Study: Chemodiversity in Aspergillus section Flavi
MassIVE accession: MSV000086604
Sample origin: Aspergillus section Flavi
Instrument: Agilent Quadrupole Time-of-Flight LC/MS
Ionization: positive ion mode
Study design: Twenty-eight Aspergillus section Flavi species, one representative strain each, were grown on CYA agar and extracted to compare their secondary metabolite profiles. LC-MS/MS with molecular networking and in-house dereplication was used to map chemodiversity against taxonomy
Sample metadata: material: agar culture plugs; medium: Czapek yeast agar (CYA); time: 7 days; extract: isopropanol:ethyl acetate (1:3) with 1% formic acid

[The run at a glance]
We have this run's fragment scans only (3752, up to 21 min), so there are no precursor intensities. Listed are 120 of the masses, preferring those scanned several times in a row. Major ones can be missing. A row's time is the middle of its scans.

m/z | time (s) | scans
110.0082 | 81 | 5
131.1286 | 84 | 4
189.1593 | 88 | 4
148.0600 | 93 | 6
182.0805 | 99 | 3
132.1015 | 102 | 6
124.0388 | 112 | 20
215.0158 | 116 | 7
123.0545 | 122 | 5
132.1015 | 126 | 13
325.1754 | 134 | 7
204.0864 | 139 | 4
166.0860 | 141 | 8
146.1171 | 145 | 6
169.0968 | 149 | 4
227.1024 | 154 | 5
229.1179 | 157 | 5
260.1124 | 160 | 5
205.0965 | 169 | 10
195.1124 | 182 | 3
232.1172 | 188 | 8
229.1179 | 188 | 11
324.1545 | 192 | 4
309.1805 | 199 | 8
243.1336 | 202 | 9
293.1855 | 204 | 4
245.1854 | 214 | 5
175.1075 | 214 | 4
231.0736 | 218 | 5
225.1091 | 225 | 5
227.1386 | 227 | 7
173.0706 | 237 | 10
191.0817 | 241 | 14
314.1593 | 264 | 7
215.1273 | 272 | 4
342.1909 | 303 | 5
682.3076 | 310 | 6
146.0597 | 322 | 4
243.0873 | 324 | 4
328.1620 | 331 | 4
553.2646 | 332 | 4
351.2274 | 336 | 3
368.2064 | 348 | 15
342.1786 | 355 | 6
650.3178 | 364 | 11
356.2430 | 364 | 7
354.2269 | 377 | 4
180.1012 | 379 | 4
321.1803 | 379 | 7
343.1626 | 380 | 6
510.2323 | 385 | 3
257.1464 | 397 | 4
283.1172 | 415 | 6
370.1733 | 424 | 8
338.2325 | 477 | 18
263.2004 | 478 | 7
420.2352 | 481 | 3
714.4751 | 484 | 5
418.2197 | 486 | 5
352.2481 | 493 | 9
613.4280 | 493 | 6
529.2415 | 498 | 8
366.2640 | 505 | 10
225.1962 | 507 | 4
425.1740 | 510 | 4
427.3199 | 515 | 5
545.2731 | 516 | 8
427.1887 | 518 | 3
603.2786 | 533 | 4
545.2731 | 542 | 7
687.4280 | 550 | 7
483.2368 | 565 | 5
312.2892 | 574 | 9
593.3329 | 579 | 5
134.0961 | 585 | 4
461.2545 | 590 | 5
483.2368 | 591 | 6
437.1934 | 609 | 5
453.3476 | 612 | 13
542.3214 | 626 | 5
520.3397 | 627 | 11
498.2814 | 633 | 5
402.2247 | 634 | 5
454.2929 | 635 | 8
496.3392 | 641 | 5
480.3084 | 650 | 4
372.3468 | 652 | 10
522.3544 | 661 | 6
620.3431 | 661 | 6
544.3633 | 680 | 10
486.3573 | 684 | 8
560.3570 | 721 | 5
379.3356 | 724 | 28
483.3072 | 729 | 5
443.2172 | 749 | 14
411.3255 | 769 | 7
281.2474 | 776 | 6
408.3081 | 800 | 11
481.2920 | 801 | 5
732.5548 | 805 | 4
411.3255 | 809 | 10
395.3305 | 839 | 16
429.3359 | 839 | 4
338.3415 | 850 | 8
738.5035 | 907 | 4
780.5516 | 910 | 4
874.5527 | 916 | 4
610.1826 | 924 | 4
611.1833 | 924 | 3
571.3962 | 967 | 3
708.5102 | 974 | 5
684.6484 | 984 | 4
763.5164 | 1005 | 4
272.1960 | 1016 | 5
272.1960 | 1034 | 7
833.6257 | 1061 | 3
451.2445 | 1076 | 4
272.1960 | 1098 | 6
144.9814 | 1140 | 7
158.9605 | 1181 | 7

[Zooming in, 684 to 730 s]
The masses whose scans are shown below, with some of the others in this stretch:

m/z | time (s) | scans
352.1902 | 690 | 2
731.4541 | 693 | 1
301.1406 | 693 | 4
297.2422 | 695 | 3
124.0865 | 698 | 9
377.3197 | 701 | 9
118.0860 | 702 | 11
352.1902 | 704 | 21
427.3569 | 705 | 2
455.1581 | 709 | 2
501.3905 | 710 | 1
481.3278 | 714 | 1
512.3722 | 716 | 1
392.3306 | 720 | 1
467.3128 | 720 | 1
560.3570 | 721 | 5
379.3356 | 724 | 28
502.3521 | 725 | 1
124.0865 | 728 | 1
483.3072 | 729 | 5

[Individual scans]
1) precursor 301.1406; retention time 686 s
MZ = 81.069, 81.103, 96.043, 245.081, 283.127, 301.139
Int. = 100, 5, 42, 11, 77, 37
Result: Ion formula probably C16H22NaO4+. This scan alone may not settle the call.

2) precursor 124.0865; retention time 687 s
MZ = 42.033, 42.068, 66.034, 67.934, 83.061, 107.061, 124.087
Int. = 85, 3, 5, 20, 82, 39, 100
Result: Composition C6H10N3+; not identified further. This scan alone may not settle the call.

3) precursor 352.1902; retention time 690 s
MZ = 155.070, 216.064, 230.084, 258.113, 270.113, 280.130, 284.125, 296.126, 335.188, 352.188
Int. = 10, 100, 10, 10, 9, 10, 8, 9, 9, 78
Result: Composition C22H26NO3+; not identified further.
Fragment ions:
- 352.188: C22H26NO3+ (precursor)
- 296.126: C18H18NO3+ loss of C4H8
- 270.113: C16H16NO3+ loss of C6H10
- 258.113: C15H16NO3+ loss of C7H10
- 216.064: C12H10NO3+
- 155.070: C8H11O3+

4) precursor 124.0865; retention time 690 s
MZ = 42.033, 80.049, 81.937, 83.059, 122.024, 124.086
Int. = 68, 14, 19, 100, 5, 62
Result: Composition C6H10N3+; not identified further.
Fragment ions:
- 124.086: C6H10N3+ (precursor)
- 83.059: C4H7N2+ loss of C2H3N
- 80.049: C5H6N+ loss of CH4N2
- 42.033: C2H4N+ loss of C4H6N2

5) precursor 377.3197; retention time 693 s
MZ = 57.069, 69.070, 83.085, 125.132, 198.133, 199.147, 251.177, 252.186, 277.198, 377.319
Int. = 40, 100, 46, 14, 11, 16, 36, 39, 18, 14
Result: Composition C28H41+; not identified further. Likely class: Steroids and steroid derivatives.
Candidates for C28H44O2 [M+H-2H2O]+, with the chance of each:
- CC(C)C(C)C=CC(C)C1CC=C2C3=C(CCC21C)C1(C)CCC(O)CC1(O)CC3 (in silico): 9%
- 5,6-Epoxyergosterol, CC(C)C(C)C=CC(C)C1CCC2C3=CC4OC45CC(O)CCC5(C)C3CCC21C: 7%
- CC(C)C(C)C=CC(C)C1CCC2C3=CC(O)C4CC(O)CCC4(C)C3=CCC21C (in silico): 3%
- other: 81%
Fragment ions:
- 377.319: C28H41+ (precursor)
- 252.186: C19H24+•
- 199.147: C15H19+
- 125.132: C9H17+
- 83.085: C6H11+
- 69.070: C5H9+
- 57.069: C4H9+

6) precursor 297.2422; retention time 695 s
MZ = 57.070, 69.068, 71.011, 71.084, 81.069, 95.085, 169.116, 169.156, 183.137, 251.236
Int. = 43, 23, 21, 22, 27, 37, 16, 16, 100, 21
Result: Composition C18H33O3+; not identified further.
Fragment ions:
- 251.236: C17H31O+ loss of CH2O2
- 183.137: C11H19O2+
- 95.085: C7H11+
- 81.069: C6H9+
- 57.070: C4H9+

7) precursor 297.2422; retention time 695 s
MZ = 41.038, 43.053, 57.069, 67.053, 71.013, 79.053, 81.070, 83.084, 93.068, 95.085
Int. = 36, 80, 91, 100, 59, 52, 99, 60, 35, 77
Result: Composition C18H33O3+; not identified further.
Fragment ions:
- 95.085: C7H11+
- 81.070: C6H9+
- 79.053: C6H7+
- 71.013: C3H3O2+
- 67.053: C5H7+
- 57.069: C4H9+
- 43.053: C3H7+
- 41.038: C3H5+

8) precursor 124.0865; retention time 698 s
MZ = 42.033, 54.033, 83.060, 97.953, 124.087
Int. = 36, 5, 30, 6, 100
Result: Composition C6H10N3+; not identified further.
Fragment ions:
- 124.087: C6H10N3+ (precursor)
- 83.060: C4H7N2+ loss of C2H3N
- 54.033: C3H4N+ loss of C3H6N2
- 42.033: C2H4N+ loss of C4H6N2

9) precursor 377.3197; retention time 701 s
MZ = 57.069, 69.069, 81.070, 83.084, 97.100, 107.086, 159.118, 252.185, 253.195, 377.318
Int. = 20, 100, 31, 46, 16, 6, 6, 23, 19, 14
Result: Composition C28H41+; not identified further. Likely class: Steroids and steroid derivatives.
Candidates for C28H44O2 [M+H-2H2O]+, with the chance of each:
- CC(C)C(C)C=CC(C)C1CC=C2C3=C(CCC21C)C1(C)CCC(O)CC1(O)CC3 (in silico): 9%
- 5,6-Epoxyergosterol, CC(C)C(C)C=CC(C)C1CCC2C3=CC4OC45CC(O)CCC5(C)C3CCC21C: 7%
- CC(C)C(C)C=CC(C)C1CCC2C3=CC(O)C4CC(O)CCC4(C)C3=CCC21C (in silico): 3%
- other: 81%
Fragment ions:
- 377.318: C28H41+ (precursor)
- 253.195: C19H25+
- 252.185: C19H24+•
- 107.086: C8H11+
- 97.100: C7H13+
- 81.070: C6H9+
- 69.069: C5H9+
- 57.069: C4H9+

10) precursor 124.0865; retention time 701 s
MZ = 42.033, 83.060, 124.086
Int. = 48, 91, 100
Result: Composition C6H10N3+; not identified further. Likely class: Organonitrogen compounds.
Fragment ions:
- 124.086: C6H10N3+ (precursor)
- 83.060: C4H7N2+ loss of C2H3N
- 42.033: C2H4N+ loss of C4H6N2

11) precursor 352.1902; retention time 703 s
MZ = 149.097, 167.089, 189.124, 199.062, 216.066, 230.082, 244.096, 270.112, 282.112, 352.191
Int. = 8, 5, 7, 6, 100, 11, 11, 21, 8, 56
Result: Composition C22H26NO3+; not identified further.
Fragment ions:
- 352.191: C22H26NO3+ (precursor)
- 282.112: C17H16NO3+ loss of C5H10
- 270.112: C16H16NO3+ loss of C6H10
- 244.096: C14H14NO3+
- 216.066: C12H10NO3+
- 149.097: C10H13O+

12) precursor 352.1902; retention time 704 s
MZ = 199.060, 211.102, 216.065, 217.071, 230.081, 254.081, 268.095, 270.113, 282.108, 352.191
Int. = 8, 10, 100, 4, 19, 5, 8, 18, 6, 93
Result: Composition C22H26NO3+; not identified further.
Fragment ions:
- 352.191: C22H26NO3+ (precursor)
- 270.113: C16H16NO3+ loss of C6H10
- 268.095: C16H14NO3+ loss of C6H12
- 254.081: C15H12NO3+ loss of C7H14
- 230.081: C13H12NO3+
- 216.065: C12H10NO3+

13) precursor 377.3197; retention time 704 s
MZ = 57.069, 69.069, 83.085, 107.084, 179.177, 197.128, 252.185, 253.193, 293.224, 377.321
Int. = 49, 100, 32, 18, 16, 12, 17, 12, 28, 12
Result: Composition C28H41+; not identified further.
Fragment ions:
- 377.321: C28H41+ (precursor)
- 253.193: C19H25+
- 252.185: C19H24+•
- 83.085: C6H11+
- 69.069: C5H9+
- 57.069: C4H9+

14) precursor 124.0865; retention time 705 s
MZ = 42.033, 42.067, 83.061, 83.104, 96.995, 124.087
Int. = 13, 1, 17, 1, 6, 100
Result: Composition C6H10N3+; not identified further. Likely class: Organonitrogen compounds.
Fragment ions:
- 124.087: C6H10N3+ (precursor)
- 83.061: C4H7N2+ loss of C2H3N
- 42.033: C2H4N+ loss of C4H6N2

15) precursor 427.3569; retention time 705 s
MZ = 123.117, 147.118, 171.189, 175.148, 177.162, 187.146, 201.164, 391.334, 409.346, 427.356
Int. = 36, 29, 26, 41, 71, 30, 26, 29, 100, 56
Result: Composition C29H47O2+; not identified further.
Fragment ions:
- 427.356: C29H47O2+ (precursor)
- 409.346: C29H45O+ loss of H2O
- 391.334: C29H43+ loss of 2 H2O
- 201.164: C15H21+
- 177.162: C13H21+
- 175.148: C13H19+
- 123.117: C9H15+

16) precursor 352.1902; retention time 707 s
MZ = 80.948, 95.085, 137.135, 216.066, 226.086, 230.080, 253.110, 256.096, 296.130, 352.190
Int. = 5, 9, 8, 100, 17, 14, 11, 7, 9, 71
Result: Composition C22H26NO3+; not identified further.
Fragment ions:
- 352.190: C22H26NO3+ (precursor)
- 256.096: C15H14NO3+ loss of C7H12
- 253.110: C16H15NO2+•
- 230.080: C13H12NO3+
- 226.086: C14H12NO2+
- 216.066: C12H10NO3+
- 95.085: C7H11+

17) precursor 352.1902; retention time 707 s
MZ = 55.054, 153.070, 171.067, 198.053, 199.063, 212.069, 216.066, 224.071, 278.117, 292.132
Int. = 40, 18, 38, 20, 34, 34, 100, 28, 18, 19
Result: Ion formula probably C22H26NO3+.
Fragment ions:
- 292.132: C19H18NO2+ loss of C3H8O
- 278.117: C18H16NO2+ loss of C4H10O
- 224.071: C14H10NO2+
- 216.066: C12H10NO3+
- 212.069: C13H10NO2+
- 199.063: C12H9NO2+•
- 171.067: C11H9NO+•
- 153.070: C12H9+
- 55.054: C4H7+

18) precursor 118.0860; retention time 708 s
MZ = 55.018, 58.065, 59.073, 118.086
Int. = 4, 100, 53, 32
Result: Composition C5H12NO2+; not identified further.
Fragment ions:
- 118.086: C5H12NO2+ (precursor)
- 58.065: C3H8N+ loss of C2H4O2

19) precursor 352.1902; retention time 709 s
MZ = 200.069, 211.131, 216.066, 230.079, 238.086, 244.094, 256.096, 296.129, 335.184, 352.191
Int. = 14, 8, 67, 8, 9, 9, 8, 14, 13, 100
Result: Composition C22H26NO3+; not identified further.
Fragment ions:
- 352.191: C22H26NO3+ (precursor)
- 296.129: C18H18NO3+ loss of C4H8
- 256.096: C15H14NO3+ loss of C7H12
- 238.086: C15H12NO2+
- 230.079: C13H12NO3+
- 216.066: C12H10NO3+
- 211.131: C12H19O3+
- 200.069: C12H10NO2+

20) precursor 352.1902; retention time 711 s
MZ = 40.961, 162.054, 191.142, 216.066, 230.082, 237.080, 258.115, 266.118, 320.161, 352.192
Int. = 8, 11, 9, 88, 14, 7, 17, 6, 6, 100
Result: Composition C22H26NO3+; not identified further.
Fragment ions:
- 352.192: C22H26NO3+ (precursor)
- 266.118: C17H16NO2+ loss of C5H10O
- 216.066: C12H10NO3+
- 191.142: C13H19O+
- 162.054: C9H8NO2+

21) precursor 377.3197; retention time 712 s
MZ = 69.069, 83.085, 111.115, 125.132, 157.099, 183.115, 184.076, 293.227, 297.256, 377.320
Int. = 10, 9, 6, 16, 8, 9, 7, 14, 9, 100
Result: Fragments with one fitting formula: 125.132 C9H17+, 83.085 C6H11+.

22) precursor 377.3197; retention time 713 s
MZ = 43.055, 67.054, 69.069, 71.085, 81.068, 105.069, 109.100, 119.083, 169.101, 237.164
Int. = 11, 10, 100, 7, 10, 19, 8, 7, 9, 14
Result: Composition C28H41+; not identified further. Likely class: Steroids and steroid derivatives.
Fragment ions:
- 237.164: C18H21+
- 169.101: C13H13+
- 109.100: C8H13+
- 105.069: C8H9+
- 71.085: C5H11+
- 69.069: C5H9+
- 67.054: C5H7+
- 43.055: C3H7+

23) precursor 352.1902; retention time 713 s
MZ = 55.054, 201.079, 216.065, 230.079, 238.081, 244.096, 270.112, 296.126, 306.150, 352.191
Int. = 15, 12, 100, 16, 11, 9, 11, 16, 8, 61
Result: Composition C22H26NO3+; not identified further.
Fragment ions:
- 352.191: C22H26NO3+ (precursor)
- 296.126: C18H18NO3+ loss of C4H8
- 270.112: C16H16NO3+ loss of C6H10
- 244.096: C14H14NO3+
- 216.065: C12H10NO3+
- 201.079: C12H11NO2+•
- 55.054: C4H7+

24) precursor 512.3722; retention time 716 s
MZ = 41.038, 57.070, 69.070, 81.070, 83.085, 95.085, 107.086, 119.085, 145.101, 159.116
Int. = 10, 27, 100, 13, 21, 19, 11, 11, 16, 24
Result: Composition C32H50NO4+; not identified further. Likely class: Steroids and steroid derivatives.
Fragment ions:
- 159.116: C12H15+
- 145.101: C11H13+
- 119.085: C9H11+
- 107.086: C8H11+
- 95.085: C7H11+
- 83.085: C6H11+
- 81.070: C6H9+
- 69.070: C5H9+
- 57.070: C4H9+
- 41.038: C3H5+

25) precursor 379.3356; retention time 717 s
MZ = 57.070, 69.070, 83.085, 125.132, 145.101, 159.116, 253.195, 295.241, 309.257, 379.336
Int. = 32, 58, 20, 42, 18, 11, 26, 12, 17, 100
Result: Composition C28H43+; not identified further. Likely class: Steroids and steroid derivatives.
Candidates, with the chance of each:
- Ergosterol, CC(C)C(C)C=CC(C)C1CCC2C3=CC=C4CC(O)CCC4(C)C3CCC21C as [M+H-H2O]+: 26%
- CC(C)C(C)C=CC(C)C1CCC2C3C(O)C=C4CC(O)CCC4(C)C3CCC12C as [M+H-2H2O]+: 8%
- CC1=C(C=CC2=CCCC3(C)C2CCC3C(C)C=CC(C)C(C)C)CC(O)CC1 as [M+H-H2O]+: 4%
- ergosta-7,22-diene-3beta,6beta-diol, CC(C)C(C)C=CC(C)C1CCC2C3=CC(O)C4CC(O)CCC4(C)C3CCC21C as [M+H-2H2O]+: 3%
- other: 59%
Fragment ions:
- 379.336: C28H43+ (precursor)
- 309.257: C23H33+ loss of C5H10
- 295.241: C22H31+ loss of C6H12
- 253.195: C19H25+
- 159.116: C12H15+
- 145.101: C11H13+
- 125.132: C9H17+
- 83.085: C6H11+
- 69.070: C5H9+
- 57.070: C4H9+

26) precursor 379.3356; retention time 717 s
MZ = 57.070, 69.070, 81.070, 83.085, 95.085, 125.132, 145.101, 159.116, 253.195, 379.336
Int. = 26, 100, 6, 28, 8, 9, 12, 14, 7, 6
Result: Composition C28H43+; not identified further. Likely class: Steroids and steroid derivatives.
Candidates, with the chance of each:
- Ergosterol, CC(C)C(C)C=CC(C)C1CCC2C3=CC=C4CC(O)CCC4(C)C3CCC21C as [M+H-H2O]+: 26%
- CC(C)C(C)C=CC(C)C1CCC2C3C(O)C=C4CC(O)CCC4(C)C3CCC12C as [M+H-2H2O]+: 8%
- CC1=C(C=CC2=CCCC3(C)C2CCC3C(C)C=CC(C)C(C)C)CC(O)CC1 as [M+H-H2O]+: 4%
- ergosta-7,22-diene-3beta,6beta-diol, CC(C)C(C)C=CC(C)C1CCC2C3=CC(O)C4CC(O)CCC4(C)C3CCC21C as [M+H-2H2O]+: 3%
- other: 59%
Fragment ions:
- 379.336: C28H43+ (precursor)
- 253.195: C19H25+
- 159.116: C12H15+
- 145.101: C11H13+
- 125.132: C9H17+
- 95.085: C7H11+
- 83.085: C6H11+
- 81.070: C6H9+
- 69.070: C5H9+
- 57.070: C4H9+

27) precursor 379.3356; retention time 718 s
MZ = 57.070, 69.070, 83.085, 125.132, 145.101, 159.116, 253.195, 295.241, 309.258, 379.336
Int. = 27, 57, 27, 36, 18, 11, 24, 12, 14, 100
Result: Composition C28H43+; not identified further. Likely class: Steroids and steroid derivatives.
Candidates, with the chance of each:
- Ergosterol, CC(C)C(C)C=CC(C)C1CCC2C3=CC=C4CC(O)CCC4(C)C3CCC21C as [M+H-H2O]+: 26%
- CC(C)C(C)C=CC(C)C1CCC2C3C(O)C=C4CC(O)CCC4(C)C3CCC12C as [M+H-2H2O]+: 8%
- CC1=C(C=CC2=CCCC3(C)C2CCC3C(C)C=CC(C)C(C)C)CC(O)CC1 as [M+H-H2O]+: 4%
- ergosta-7,22-diene-3beta,6beta-diol, CC(C)C(C)C=CC(C)C1CCC2C3=CC(O)C4CC(O)CCC4(C)C3CCC21C as [M+H-2H2O]+: 3%
- other: 59%
Fragment ions:
- 379.336: C28H43+ (precursor)
- 309.258: C23H33+ loss of C5H10
- 295.241: C22H31+ loss of C6H12
- 253.195: C19H25+
- 159.116: C12H15+
- 145.101: C11H13+
- 125.132: C9H17+
- 83.085: C6H11+
- 69.070: C5H9+
- 57.070: C4H9+

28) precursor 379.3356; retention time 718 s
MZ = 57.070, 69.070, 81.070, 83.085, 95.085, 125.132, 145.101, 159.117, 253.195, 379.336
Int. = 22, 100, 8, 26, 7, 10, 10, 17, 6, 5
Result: Composition C28H43+; not identified further. Likely class: Steroids and steroid derivatives.
Candidates, with the chance of each:
- Ergosterol, CC(C)C(C)C=CC(C)C1CCC2C3=CC=C4CC(O)CCC4(C)C3CCC21C as [M+H-H2O]+: 26%
- CC(C)C(C)C=CC(C)C1CCC2C3C(O)C=C4CC(O)CCC4(C)C3CCC12C as [M+H-2H2O]+: 8%
- CC1=C(C=CC2=CCCC3(C)C2CCC3C(C)C=CC(C)C(C)C)CC(O)CC1 as [M+H-H2O]+: 4%
- ergosta-7,22-diene-3beta,6beta-diol, CC(C)C(C)C=CC(C)C1CCC2C3=CC(O)C4CC(O)CCC4(C)C3CCC21C as [M+H-2H2O]+: 3%
- other: 59%
Fragment ions:
- 379.336: C28H43+ (precursor)
- 253.195: C19H25+
- 159.117: C12H15+
- 145.101: C11H13+
- 125.132: C9H17+
- 95.085: C7H11+
- 83.085: C6H11+
- 81.070: C6H9+
- 69.070: C5H9+
- 57.070: C4H9+

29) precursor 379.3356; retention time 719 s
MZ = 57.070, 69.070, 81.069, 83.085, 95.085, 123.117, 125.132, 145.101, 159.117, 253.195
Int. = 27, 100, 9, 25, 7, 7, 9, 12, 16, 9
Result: Composition C28H43+; not identified further. Likely class: Steroids and steroid derivatives.
Candidates, with the chance of each:
- Ergosterol, CC(C)C(C)C=CC(C)C1CCC2C3=CC=C4CC(O)CCC4(C)C3CCC21C as [M+H-H2O]+: 26%
- CC(C)C(C)C=CC(C)C1CCC2C3C(O)C=C4CC(O)CCC4(C)C3CCC12C as [M+H-2H2O]+: 8%
- CC1=C(C=CC2=CCCC3(C)C2CCC3C(C)C=CC(C)C(C)C)CC(O)CC1 as [M+H-H2O]+: 4%
- ergosta-7,22-diene-3beta,6beta-diol, CC(C)C(C)C=CC(C)C1CCC2C3=CC(O)C4CC(O)CCC4(C)C3CCC21C as [M+H-2H2O]+: 3%
- other: 59%
Fragment ions:
- 253.195: C19H25+
- 159.117: C12H15+
- 145.101: C11H13+
- 125.132: C9H17+
- 123.117: C9H15+
- 95.085: C7H11+
- 83.085: C6H11+
- 81.069: C6H9+
- 69.070: C5H9+
- 57.070: C4H9+

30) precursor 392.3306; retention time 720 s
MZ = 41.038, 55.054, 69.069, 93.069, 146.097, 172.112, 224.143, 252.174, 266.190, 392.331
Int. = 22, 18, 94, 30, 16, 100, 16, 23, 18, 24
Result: Ion formula probably C28H42N+.
Candidates for C28H41N [M+H]+, with the chance of each:
- CC(C)C(C)C=CC(C)C1CCC2C3=C(CCC21C)C1(C)CCC(=N)C=C1C=C3 (in silico): 17%
- other: 83%
Fragment ions:
- 392.331: C28H42N+ (precursor)
- 266.190: C19H24N+
- 252.174: C18H22N+
- 224.143: C16H18N+
- 172.112: C12H14N+
- 146.097: C10H12N+
- 93.069: C7H9+
- 69.069: C5H9+
- 55.054: C4H7+
- 41.038: C3H5+

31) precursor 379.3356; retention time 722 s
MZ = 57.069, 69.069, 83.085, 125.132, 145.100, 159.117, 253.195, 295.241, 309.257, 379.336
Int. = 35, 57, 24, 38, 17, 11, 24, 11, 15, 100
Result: Composition C28H43+; not identified further. Likely class: Steroids and steroid derivatives.
Candidates, with the chance of each:
- Ergosterol, CC(C)C(C)C=CC(C)C1CCC2C3=CC=C4CC(O)CCC4(C)C3CCC21C as [M+H-H2O]+: 26%
- CC(C)C(C)C=CC(C)C1CCC2C3C(O)C=C4CC(O)CCC4(C)C3CCC12C as [M+H-2H2O]+: 8%
- CC1=C(C=CC2=CCCC3(C)C2CCC3C(C)C=CC(C)C(C)C)CC(O)CC1 as [M+H-H2O]+: 4%
- ergosta-7,22-diene-3beta,6beta-diol, CC(C)C(C)C=CC(C)C1CCC2C3=CC(O)C4CC(O)CCC4(C)C3CCC21C as [M+H-2H2O]+: 3%
- other: 59%
Fragment ions:
- 379.336: C28H43+ (precursor)
- 309.257: C23H33+ loss of C5H10
- 295.241: C22H31+ loss of C6H12
- 253.195: C19H25+
- 159.117: C12H15+
- 145.100: C11H13+
- 125.132: C9H17+
- 83.085: C6H11+
- 69.069: C5H9+
- 57.069: C4H9+

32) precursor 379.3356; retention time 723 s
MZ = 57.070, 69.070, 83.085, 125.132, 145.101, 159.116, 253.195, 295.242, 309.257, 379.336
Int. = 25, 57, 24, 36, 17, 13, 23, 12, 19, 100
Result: Composition C28H43+; not identified further. Likely class: Steroids and steroid derivatives.
Candidates, with the chance of each:
- Ergosterol, CC(C)C(C)C=CC(C)C1CCC2C3=CC=C4CC(O)CCC4(C)C3CCC21C as [M+H-H2O]+: 26%
- CC(C)C(C)C=CC(C)C1CCC2C3C(O)C=C4CC(O)CCC4(C)C3CCC12C as [M+H-2H2O]+: 8%
- CC1=C(C=CC2=CCCC3(C)C2CCC3C(C)C=CC(C)C(C)C)CC(O)CC1 as [M+H-H2O]+: 4%
- ergosta-7,22-diene-3beta,6beta-diol, CC(C)C(C)C=CC(C)C1CCC2C3=CC(O)C4CC(O)CCC4(C)C3CCC21C as [M+H-2H2O]+: 3%
- other: 59%
Fragment ions:
- 379.336: C28H43+ (precursor)
- 309.257: C23H33+ loss of C5H10
- 295.242: C22H31+ loss of C6H12
- 253.195: C19H25+
- 159.116: C12H15+
- 145.101: C11H13+
- 125.132: C9H17+
- 83.085: C6H11+
- 69.070: C5H9+
- 57.070: C4H9+

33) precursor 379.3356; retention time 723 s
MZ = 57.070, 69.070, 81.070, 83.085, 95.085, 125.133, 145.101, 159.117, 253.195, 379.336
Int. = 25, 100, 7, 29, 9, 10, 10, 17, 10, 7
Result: Composition C28H43+; not identified further. Likely class: Steroids and steroid derivatives.
Candidates, with the chance of each:
- Ergosterol, CC(C)C(C)C=CC(C)C1CCC2C3=CC=C4CC(O)CCC4(C)C3CCC21C as [M+H-H2O]+: 26%
- CC(C)C(C)C=CC(C)C1CCC2C3C(O)C=C4CC(O)CCC4(C)C3CCC12C as [M+H-2H2O]+: 8%
- CC1=C(C=CC2=CCCC3(C)C2CCC3C(C)C=CC(C)C(C)C)CC(O)CC1 as [M+H-H2O]+: 4%
- ergosta-7,22-diene-3beta,6beta-diol, CC(C)C(C)C=CC(C)C1CCC2C3=CC(O)C4CC(O)CCC4(C)C3CCC21C as [M+H-2H2O]+: 3%
- other: 59%
Fragment ions:
- 379.336: C28H43+ (precursor)
- 253.195: C19H25+
- 159.117: C12H15+
- 145.101: C11H13+
- 125.133: C9H17+
- 95.085: C7H11+
- 83.085: C6H11+
- 81.070: C6H9+
- 69.070: C5H9+
- 57.070: C4H9+

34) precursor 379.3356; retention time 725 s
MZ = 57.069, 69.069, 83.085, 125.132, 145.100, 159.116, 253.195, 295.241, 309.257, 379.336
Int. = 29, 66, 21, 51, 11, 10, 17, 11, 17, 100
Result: Composition C28H43+; not identified further. Likely class: Steroids and steroid derivatives.
Candidates, with the chance of each:
- Ergosterol, CC(C)C(C)C=CC(C)C1CCC2C3=CC=C4CC(O)CCC4(C)C3CCC21C as [M+H-H2O]+: 26%
- CC(C)C(C)C=CC(C)C1CCC2C3C(O)C=C4CC(O)CCC4(C)C3CCC12C as [M+H-2H2O]+: 8%
- CC1=C(C=CC2=CCCC3(C)C2CCC3C(C)C=CC(C)C(C)C)CC(O)CC1 as [M+H-H2O]+: 4%
- ergosta-7,22-diene-3beta,6beta-diol, CC(C)C(C)C=CC(C)C1CCC2C3=CC(O)C4CC(O)CCC4(C)C3CCC21C as [M+H-2H2O]+: 3%
- other: 59%
Fragment ions:
- 379.336: C28H43+ (precursor)
- 309.257: C23H33+ loss of C5H10
- 295.241: C22H31+ loss of C6H12
- 253.195: C19H25+
- 159.116: C12H15+
- 145.100: C11H13+
- 125.132: C9H17+
- 83.085: C6H11+
- 69.069: C5H9+
- 57.069: C4H9+

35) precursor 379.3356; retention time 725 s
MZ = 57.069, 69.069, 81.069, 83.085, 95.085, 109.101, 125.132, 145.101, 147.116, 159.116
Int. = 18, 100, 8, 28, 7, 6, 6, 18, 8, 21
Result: Composition C28H43+; not identified further. Likely class: Steroids and steroid derivatives.
Candidates, with the chance of each:
- Ergosterol, CC(C)C(C)C=CC(C)C1CCC2C3=CC=C4CC(O)CCC4(C)C3CCC21C as [M+H-H2O]+: 26%
- CC(C)C(C)C=CC(C)C1CCC2C3C(O)C=C4CC(O)CCC4(C)C3CCC12C as [M+H-2H2O]+: 8%
- CC1=C(C=CC2=CCCC3(C)C2CCC3C(C)C=CC(C)C(C)C)CC(O)CC1 as [M+H-H2O]+: 4%
- ergosta-7,22-diene-3beta,6beta-diol, CC(C)C(C)C=CC(C)C1CCC2C3=CC(O)C4CC(O)CCC4(C)C3CCC21C as [M+H-2H2O]+: 3%
- other: 59%
Fragment ions:
- 159.116: C12H15+
- 147.116: C11H15+
- 145.101: C11H13+
- 125.132: C9H17+
- 109.101: C8H13+
- 95.085: C7H11+
- 83.085: C6H11+
- 81.069: C6H9+
- 69.069: C5H9+
- 57.069: C4H9+

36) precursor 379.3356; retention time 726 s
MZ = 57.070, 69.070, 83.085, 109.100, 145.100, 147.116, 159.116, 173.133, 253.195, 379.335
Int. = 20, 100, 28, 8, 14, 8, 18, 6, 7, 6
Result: Composition C28H43+; not identified further. Likely class: Steroids and steroid derivatives.
Candidates, with the chance of each:
- Ergosterol, CC(C)C(C)C=CC(C)C1CCC2C3=CC=C4CC(O)CCC4(C)C3CCC21C as [M+H-H2O]+: 26%
- CC(C)C(C)C=CC(C)C1CCC2C3C(O)C=C4CC(O)CCC4(C)C3CCC12C as [M+H-2H2O]+: 8%
- CC1=C(C=CC2=CCCC3(C)C2CCC3C(C)C=CC(C)C(C)C)CC(O)CC1 as [M+H-H2O]+: 4%
- ergosta-7,22-diene-3beta,6beta-diol, CC(C)C(C)C=CC(C)C1CCC2C3=CC(O)C4CC(O)CCC4(C)C3CCC21C as [M+H-2H2O]+: 3%
- other: 59%
Fragment ions:
- 379.335: C28H43+ (precursor)
- 253.195: C19H25+
- 173.133: C13H17+
- 159.116: C12H15+
- 147.116: C11H15+
- 145.100: C11H13+
- 109.100: C8H13+
- 83.085: C6H11+
- 69.070: C5H9+
- 57.070: C4H9+

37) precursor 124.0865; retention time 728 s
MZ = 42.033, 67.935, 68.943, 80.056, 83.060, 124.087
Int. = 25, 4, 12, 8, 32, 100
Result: Composition C6H10N3+; not identified further.
Fragment ions:
- 124.087: C6H10N3+ (precursor)
- 83.060: C4H7N2+ loss of C2H3N
- 42.033: C2H4N+ loss of C4H6N2

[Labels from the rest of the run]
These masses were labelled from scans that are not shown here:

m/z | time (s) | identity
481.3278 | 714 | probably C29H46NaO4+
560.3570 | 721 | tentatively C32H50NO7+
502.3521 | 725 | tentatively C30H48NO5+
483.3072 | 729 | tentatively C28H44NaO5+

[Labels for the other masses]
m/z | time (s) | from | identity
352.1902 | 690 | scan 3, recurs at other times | C22H26NO3+ (perhaps background, or a peak's tail)
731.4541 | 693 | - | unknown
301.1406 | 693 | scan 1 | tentatively C16H22NaO4+
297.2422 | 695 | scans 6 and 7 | C18H33O3+
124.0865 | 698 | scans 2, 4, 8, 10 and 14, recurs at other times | probably C6H10N3+ (perhaps background, or a peak's tail)
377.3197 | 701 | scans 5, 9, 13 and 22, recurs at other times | C28H41+ (perhaps background, or a peak's tail)
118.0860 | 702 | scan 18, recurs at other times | C5H12NO2+ (perhaps background, or a peak's tail)
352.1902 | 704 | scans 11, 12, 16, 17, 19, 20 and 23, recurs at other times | C22H26NO3+ (perhaps background, or a peak's tail)
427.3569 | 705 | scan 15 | C29H47O2+
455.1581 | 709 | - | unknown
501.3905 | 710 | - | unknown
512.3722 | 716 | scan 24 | C32H50NO4+
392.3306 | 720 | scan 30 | tentatively C28H42N+
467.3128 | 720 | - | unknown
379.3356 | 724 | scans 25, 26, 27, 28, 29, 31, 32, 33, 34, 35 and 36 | C28H43+
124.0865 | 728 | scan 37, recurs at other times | C6H10N3+ (perhaps background, or a peak's tail)